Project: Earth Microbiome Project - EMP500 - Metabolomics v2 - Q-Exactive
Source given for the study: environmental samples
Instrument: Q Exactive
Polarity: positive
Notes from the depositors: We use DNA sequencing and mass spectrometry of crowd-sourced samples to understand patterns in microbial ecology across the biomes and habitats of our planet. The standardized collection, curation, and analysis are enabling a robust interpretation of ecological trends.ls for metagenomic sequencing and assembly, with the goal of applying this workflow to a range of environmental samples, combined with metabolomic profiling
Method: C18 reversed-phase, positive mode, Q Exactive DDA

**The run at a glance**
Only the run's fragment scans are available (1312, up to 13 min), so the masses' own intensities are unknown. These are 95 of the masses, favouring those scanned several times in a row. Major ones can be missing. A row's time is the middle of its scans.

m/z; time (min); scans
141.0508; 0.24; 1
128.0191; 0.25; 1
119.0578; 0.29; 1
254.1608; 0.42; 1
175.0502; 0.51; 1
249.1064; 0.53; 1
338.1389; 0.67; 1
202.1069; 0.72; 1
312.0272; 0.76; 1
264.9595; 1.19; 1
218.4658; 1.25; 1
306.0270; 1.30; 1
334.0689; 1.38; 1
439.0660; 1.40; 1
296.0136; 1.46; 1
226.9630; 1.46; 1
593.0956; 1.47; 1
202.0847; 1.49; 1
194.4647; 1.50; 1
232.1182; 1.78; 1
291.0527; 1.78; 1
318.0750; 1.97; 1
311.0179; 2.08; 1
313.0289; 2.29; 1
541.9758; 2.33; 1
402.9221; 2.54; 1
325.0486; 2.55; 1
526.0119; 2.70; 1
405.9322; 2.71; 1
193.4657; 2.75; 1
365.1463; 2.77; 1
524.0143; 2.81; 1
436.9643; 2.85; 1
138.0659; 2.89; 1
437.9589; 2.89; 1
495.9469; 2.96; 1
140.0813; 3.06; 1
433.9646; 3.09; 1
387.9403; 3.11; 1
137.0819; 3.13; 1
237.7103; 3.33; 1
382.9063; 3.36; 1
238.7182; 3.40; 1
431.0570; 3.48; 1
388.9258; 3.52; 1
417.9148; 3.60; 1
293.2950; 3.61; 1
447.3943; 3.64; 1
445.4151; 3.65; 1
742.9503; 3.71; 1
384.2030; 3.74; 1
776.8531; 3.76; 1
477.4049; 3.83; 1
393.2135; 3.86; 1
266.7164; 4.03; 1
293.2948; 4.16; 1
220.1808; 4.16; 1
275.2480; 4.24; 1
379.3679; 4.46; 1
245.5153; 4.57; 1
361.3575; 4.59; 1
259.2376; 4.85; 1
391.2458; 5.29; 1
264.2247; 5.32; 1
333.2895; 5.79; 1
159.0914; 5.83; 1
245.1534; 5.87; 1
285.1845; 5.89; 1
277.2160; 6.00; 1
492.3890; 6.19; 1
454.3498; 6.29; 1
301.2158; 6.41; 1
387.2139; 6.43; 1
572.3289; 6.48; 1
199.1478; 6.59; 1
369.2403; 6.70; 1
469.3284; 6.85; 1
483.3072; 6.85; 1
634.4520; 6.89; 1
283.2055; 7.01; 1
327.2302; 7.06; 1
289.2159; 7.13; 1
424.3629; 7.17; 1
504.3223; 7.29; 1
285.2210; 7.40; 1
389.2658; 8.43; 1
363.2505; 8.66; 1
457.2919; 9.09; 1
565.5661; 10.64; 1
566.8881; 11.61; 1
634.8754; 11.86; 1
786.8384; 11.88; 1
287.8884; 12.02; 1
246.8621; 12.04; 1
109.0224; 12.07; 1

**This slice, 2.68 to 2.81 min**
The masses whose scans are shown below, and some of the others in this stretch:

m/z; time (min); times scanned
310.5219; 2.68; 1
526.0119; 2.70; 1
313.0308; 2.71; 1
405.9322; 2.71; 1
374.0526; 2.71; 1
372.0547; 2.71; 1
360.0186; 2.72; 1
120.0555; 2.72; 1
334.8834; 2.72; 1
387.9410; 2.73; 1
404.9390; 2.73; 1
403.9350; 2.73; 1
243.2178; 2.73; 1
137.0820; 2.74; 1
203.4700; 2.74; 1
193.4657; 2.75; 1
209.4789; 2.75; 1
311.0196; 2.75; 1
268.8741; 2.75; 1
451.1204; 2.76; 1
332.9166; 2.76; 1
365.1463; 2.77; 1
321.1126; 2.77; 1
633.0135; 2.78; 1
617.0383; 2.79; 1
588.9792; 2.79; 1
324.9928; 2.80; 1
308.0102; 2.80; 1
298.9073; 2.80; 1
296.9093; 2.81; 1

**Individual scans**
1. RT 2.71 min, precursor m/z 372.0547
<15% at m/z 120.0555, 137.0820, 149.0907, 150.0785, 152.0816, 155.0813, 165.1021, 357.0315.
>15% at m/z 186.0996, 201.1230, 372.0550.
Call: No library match. Ranked ion formulas (unconfirmed): C14H19BrN3O4+ 0.28. Low-mass fragments fit 165.1021 C9H13N2O+.

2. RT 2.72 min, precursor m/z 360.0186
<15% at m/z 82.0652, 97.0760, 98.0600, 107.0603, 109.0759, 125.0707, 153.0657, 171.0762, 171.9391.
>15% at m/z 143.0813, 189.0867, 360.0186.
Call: Tentatively CC1(COC(=O)c2cc(Br)c[nH]2)NC=NC(C(=O)O)C1O or a related isomer (C12H14BrN3O5, [M+H]+). (p = 0.51).
Annotated peaks: 360.0186 C12H15BrN3O5+ (precursor); 189.0867 C7H13N2O4+; 171.0762 C7H11N2O3+; 153.0657 C7H9N2O2+; 143.0813 C6H11N2O2+; 125.0707 C6H9N2O+
Possible structures for C12H14BrN3O5 [M+H]+ (probability): 0.36 CC1(COC(=O)c2cc(Br)c[nH]2)NC=NC(C(=O)O)C1O; 0.04 O=C(OCC1(CO)CC(C(=O)O)N=CN1)c1cc(Br)c[nH]1 (in silico); 0.60 something else

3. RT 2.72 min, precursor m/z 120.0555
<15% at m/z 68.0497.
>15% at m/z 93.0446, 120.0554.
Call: Composition C6H6N3+; not identified further. (p = 1.00).
Annotated peaks: 120.0554 C6H6N3+ (precursor); 93.0446 C5H5N2+ (loss of HCN)

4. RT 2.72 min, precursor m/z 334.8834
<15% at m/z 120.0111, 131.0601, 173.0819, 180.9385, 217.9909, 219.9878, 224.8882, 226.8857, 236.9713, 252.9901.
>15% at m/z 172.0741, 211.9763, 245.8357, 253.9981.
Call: Likely inorganic or metal-containing ion. (p = 0.80)

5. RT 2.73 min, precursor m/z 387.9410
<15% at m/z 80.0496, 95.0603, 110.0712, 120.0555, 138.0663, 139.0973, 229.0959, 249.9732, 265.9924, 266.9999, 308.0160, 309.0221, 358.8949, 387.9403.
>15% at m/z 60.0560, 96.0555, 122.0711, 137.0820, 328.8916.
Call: Likely formula C11H11Br2N5O ([M+H]+, ion C11H12Br2N5O+). (p = 0.93).
Annotated peaks: 387.9403 C11H12Br2N5O+ (precursor); 328.8916 C10H7Br2N2O+ (loss of CH5N3); 309.0221 C11H12BrN5O+•; 137.0820 C6H9N4+; 122.0711 C6H8N3+; 120.0555 C6H6N3+; 110.0712 C5H8N3+; 96.0555 C4H6N3+; 95.0603 C5H7N2+; 80.0496 C5H6N+
Possible structures for C11H11Br2N5O [M+H]+ (probability): 0.22 NC1=NC2C(=CCCNC(=O)c3cc(Br)c(Br)n32)N1; 0.21 Dibromophakellin - CASMI2016 Category 1 - Challenge 6, NC1=NC2n3c(cc(Br)c3Br)C(=O)N3CCCC23N1; 0.06 Oroidin - CASMI2016 Category 1 - Challenge 7, Nc1nc(C=CCNC(=O)c2cc(Br)c(Br)[nH]2)c[nH]1; 0.51 something else

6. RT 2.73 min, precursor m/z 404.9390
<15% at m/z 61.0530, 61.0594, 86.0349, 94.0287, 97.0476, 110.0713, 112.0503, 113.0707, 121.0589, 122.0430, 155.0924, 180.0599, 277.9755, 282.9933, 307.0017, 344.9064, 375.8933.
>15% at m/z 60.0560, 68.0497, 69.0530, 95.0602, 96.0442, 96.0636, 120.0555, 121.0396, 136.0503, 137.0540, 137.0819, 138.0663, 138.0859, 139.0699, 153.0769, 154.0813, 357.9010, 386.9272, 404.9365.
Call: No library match. No confident formula. Neutral losses: H2O to 386.9272. Low-mass fragments fit 155.0924 C6H11N4O+, 153.0769 C6H9N4O+, 138.0663 C6H8N3O+, 137.0819 C6H9N4+, 120.0555 C6H6N3+, 113.0707 C5H9N2O+, 112.0503 C4H6N3O+, 110.0713 C5H8N3+, 96.0442 C5H6NO+, 95.0602 C5H7N2+, 94.0287 C5H4NO+, 68.0497 C4H6N+.

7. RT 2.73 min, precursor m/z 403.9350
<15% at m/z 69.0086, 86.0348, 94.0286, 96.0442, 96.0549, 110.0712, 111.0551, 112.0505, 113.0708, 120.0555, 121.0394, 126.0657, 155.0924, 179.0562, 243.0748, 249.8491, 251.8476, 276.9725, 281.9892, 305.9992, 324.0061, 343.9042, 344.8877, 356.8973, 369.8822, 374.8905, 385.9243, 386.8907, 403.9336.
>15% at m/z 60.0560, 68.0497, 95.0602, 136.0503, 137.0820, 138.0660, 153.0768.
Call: Likely formula C11H11Br2N5O2 ([M+H]+, ion C11H12Br2N5O2+). A better scan would help confirm this. (p = 0.87).
Annotated peaks: 403.9336 C11H12Br2N5O2+ (precursor); 385.9243 C11H10Br2N5O+ (loss of H2O); 356.8973 C10H7Br2N4O+ (loss of CH5NO); 179.0562 C7H7N4O2+; 155.0924 C6H11N4O+; 153.0768 C6H9N4O+; 138.0660 C6H8N3O+; 137.0820 C6H9N4+; 136.0503 C6H6N3O+; 121.0394 C6H5N2O+; 120.0555 C6H6N3+; 113.0708 C5H9N2O+; 112.0505 C4H6N3O+; 110.0712 C5H8N3+; 96.0442 C5H6NO+; 95.0602 C5H7N2+; 94.0286 C5H4NO+; 68.0497 C4H6N+
Possible structures for C11H11Br2N5O2 [M+H]+ (probability): 0.15 NC1=NC(CC2CNC(=O)c3cc(Br)c(Br)n32)C(=O)N1; 0.09 Nc1nc(O)c(C2CCNC(=O)c3[nH]c(Br)c(Br)c32)[nH]1; 0.03 NC1=NC(C=CCNC(=O)c2cc(Br)c(Br)[nH]2)C(=O)N1; 0.73 something else

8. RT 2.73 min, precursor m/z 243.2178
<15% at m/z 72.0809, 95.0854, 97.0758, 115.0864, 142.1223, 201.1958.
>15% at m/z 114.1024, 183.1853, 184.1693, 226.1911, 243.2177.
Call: Likely formula C12H26N4O ([M+H]+, ion C12H27N4O+). (p = 0.99).
Annotated peaks: 243.2177 C12H27N4O+ (precursor); 226.1911 C12H24N3O+ (loss of NH3); 201.1958 C11H25N2O+ (loss of CH2N2); 184.1693 C11H22NO+ (loss of CH5N3); 183.1853 C11H23N2+ (loss of CH4N2O); 142.1223 C8H16NO+; 115.0864 C5H11N2O+; 114.1024 C5H12N3+; 95.0854 C7H11+; 72.0809 C4H10N+

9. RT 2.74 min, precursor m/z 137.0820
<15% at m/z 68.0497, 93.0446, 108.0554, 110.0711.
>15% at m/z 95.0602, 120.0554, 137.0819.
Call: Composition C6H9N4+; not identified further. (p = 1.00).
Annotated peaks: 137.0819 C6H9N4+ (precursor); 120.0554 C6H6N3+ (loss of NH3); 110.0711 C5H8N3+ (loss of HCN); 108.0554 C5H6N3+ (loss of CH3N); 95.0602 C5H7N2+ (loss of CH2N2); 93.0446 C5H5N2+ (loss of CH4N2); 68.0497 C4H6N+ (loss of C2H3N3)

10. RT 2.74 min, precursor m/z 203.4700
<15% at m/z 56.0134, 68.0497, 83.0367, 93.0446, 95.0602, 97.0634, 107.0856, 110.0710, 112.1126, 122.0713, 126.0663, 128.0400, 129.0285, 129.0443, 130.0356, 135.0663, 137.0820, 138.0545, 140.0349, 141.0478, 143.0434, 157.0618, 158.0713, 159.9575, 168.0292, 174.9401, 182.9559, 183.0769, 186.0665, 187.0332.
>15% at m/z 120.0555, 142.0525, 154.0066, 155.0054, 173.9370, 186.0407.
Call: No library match. No confident formula.

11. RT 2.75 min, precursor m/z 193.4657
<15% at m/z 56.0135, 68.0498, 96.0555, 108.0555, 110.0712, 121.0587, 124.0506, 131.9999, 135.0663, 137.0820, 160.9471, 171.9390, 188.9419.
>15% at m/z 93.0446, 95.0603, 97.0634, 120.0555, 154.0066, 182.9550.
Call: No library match. No confident formula.

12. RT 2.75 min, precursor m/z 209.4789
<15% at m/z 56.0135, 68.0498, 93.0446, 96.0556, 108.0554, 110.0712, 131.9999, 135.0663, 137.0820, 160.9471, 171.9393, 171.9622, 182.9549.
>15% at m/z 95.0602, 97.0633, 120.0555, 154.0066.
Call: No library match. No confident formula.

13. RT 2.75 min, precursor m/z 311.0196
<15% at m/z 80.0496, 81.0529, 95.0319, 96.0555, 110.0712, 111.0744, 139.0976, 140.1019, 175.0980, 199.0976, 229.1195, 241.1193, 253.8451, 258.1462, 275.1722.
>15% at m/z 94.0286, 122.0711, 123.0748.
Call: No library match. No confident formula. Low-mass fragments fit 110.0712 C5H8N3+, 94.0286 C5H4NO+, 80.0496 C5H6N+.

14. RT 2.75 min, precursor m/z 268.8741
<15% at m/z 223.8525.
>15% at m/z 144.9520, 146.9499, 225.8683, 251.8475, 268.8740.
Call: Likely inorganic or metal-containing ion. (p = 0.80)

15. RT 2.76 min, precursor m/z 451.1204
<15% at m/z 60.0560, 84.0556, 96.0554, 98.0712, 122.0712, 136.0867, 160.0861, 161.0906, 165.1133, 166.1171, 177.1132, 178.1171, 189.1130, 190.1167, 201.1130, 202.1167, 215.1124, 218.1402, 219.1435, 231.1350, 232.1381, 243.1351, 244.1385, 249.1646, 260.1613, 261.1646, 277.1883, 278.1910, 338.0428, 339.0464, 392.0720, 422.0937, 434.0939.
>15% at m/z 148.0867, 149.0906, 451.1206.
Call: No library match. No confident formula. Low-mass fragments fit 148.0867 C8H10N3+, 98.0712 C4H8N3+, 96.0554 C4H6N3+, 84.0556 C3H6N3+.

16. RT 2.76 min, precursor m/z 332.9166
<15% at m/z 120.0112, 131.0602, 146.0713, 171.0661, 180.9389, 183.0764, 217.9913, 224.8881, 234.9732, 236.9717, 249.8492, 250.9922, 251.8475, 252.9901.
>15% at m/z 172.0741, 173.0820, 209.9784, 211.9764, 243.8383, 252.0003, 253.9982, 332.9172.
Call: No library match. No confident formula. Low-mass fragments fit 131.0602 C8H7N2+.

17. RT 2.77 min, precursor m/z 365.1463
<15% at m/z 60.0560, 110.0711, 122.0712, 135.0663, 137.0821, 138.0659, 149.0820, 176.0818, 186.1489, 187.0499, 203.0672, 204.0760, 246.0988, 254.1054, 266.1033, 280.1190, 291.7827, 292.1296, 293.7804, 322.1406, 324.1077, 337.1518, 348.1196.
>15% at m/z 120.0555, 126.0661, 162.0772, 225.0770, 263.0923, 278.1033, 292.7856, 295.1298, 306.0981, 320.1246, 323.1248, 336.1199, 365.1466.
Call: Likely formula C17H16N8O2 ([M+H]+, ion C17H17N8O2+). (p = 0.95).
Annotated peaks: 365.1466 C17H17N8O2+ (precursor); 348.1196 C17H14N7O2+ (loss of NH3); 337.1518 C16H17N8O+ (loss of CO); 336.1199 C16H14N7O2+ (loss of CH3N); 324.1077 C14H12N8O2+•; 323.1248 C16H15N6O2+ (loss of CH2N2); 322.1406 C16H16N7O+ (loss of HNCO); 320.1246 C16H14N7O+ (loss of CH3NO); 306.0981 C16H12N5O2+ (loss of CH5N3); 295.1298 C15H15N6O+ (loss of C2H2N2O); 292.1296 C15H14N7+ (loss of C2H3NO2); 280.1190 C15H14N5O+ (loss of C2H3N3O); 278.1033 C15H12N5O+ (loss of C2H5N3O); 266.1033 C14H12N5O+ (loss of C3H5N3O); 263.0923 C15H11N4O+; 246.0988 C11H12N5O2+; 225.0770 C12H9N4O+; 204.0760 C10H10N3O2+; 203.0672 C8H7N6O+; 187.0499 C10H7N2O2+; 176.0818 C9H10N3O+; 162.0772 C7H8N5+; 149.0820 C7H9N4+; 138.0659 C6H8N3O+; 137.0821 C6H9N4+; 135.0663 C6H7N4+; 126.0661 C5H8N3O+; 122.0712 C6H8N3+; 120.0555 C6H6N3+; 110.0711 C5H8N3+

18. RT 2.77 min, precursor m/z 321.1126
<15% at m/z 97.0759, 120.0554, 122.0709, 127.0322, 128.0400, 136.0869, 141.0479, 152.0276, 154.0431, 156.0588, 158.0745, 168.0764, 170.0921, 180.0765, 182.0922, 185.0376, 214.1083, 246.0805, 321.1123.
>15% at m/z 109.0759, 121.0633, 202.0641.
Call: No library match. Ranked ion formulas (unconfirmed): C13H17N6O2S+ 0.11. Low-mass fragments fit 168.0764 C7H10N3O2+, 120.0554 C6H6N3+, 109.0759 C6H9N2+.

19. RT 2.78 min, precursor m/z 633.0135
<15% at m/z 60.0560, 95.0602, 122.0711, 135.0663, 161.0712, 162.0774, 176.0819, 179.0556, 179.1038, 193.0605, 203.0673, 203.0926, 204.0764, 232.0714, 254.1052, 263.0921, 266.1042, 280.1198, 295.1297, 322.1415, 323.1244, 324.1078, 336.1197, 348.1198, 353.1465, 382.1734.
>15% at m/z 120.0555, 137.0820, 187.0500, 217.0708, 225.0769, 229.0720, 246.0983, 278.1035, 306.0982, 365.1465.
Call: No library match. No confident formula. Low-mass fragments fit 162.0774 C7H8N5+, 137.0820 C6H9N4+, 122.0711 C6H8N3+, 120.0555 C6H6N3+, 95.0602 C5H7N2+.

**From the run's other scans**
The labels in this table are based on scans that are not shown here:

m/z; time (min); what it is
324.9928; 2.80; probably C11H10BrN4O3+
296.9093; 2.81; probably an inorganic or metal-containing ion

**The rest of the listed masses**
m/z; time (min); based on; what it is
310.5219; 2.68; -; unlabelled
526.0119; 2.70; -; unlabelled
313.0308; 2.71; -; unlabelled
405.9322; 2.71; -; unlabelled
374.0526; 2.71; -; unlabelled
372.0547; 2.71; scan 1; unlabelled
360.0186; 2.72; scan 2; tentatively CC1(COC(=O)c2cc(Br)c[nH]2)NC=NC(C(=O)O)C1O or an isomer, C12H14BrN3O5 [M+H]+
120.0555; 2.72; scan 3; C6H6N3+
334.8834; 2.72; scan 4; probably an inorganic or metal-containing ion
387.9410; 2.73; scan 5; probably C11H11Br2N5O [M+H]+
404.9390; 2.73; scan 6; unlabelled
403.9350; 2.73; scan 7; probably C11H11Br2N5O2 [M+H]+
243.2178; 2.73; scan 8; probably C12H26N4O [M+H]+
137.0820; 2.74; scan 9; C6H9N4+
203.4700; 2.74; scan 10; unlabelled
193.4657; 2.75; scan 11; unlabelled
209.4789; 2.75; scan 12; unlabelled
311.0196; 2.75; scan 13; unlabelled
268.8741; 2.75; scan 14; probably an inorganic or metal-containing ion
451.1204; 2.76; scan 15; unlabelled
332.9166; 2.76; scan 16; unlabelled
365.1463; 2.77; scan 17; probably C17H16N8O2 [M+H]+
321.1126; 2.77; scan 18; unlabelled
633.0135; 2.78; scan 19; unlabelled
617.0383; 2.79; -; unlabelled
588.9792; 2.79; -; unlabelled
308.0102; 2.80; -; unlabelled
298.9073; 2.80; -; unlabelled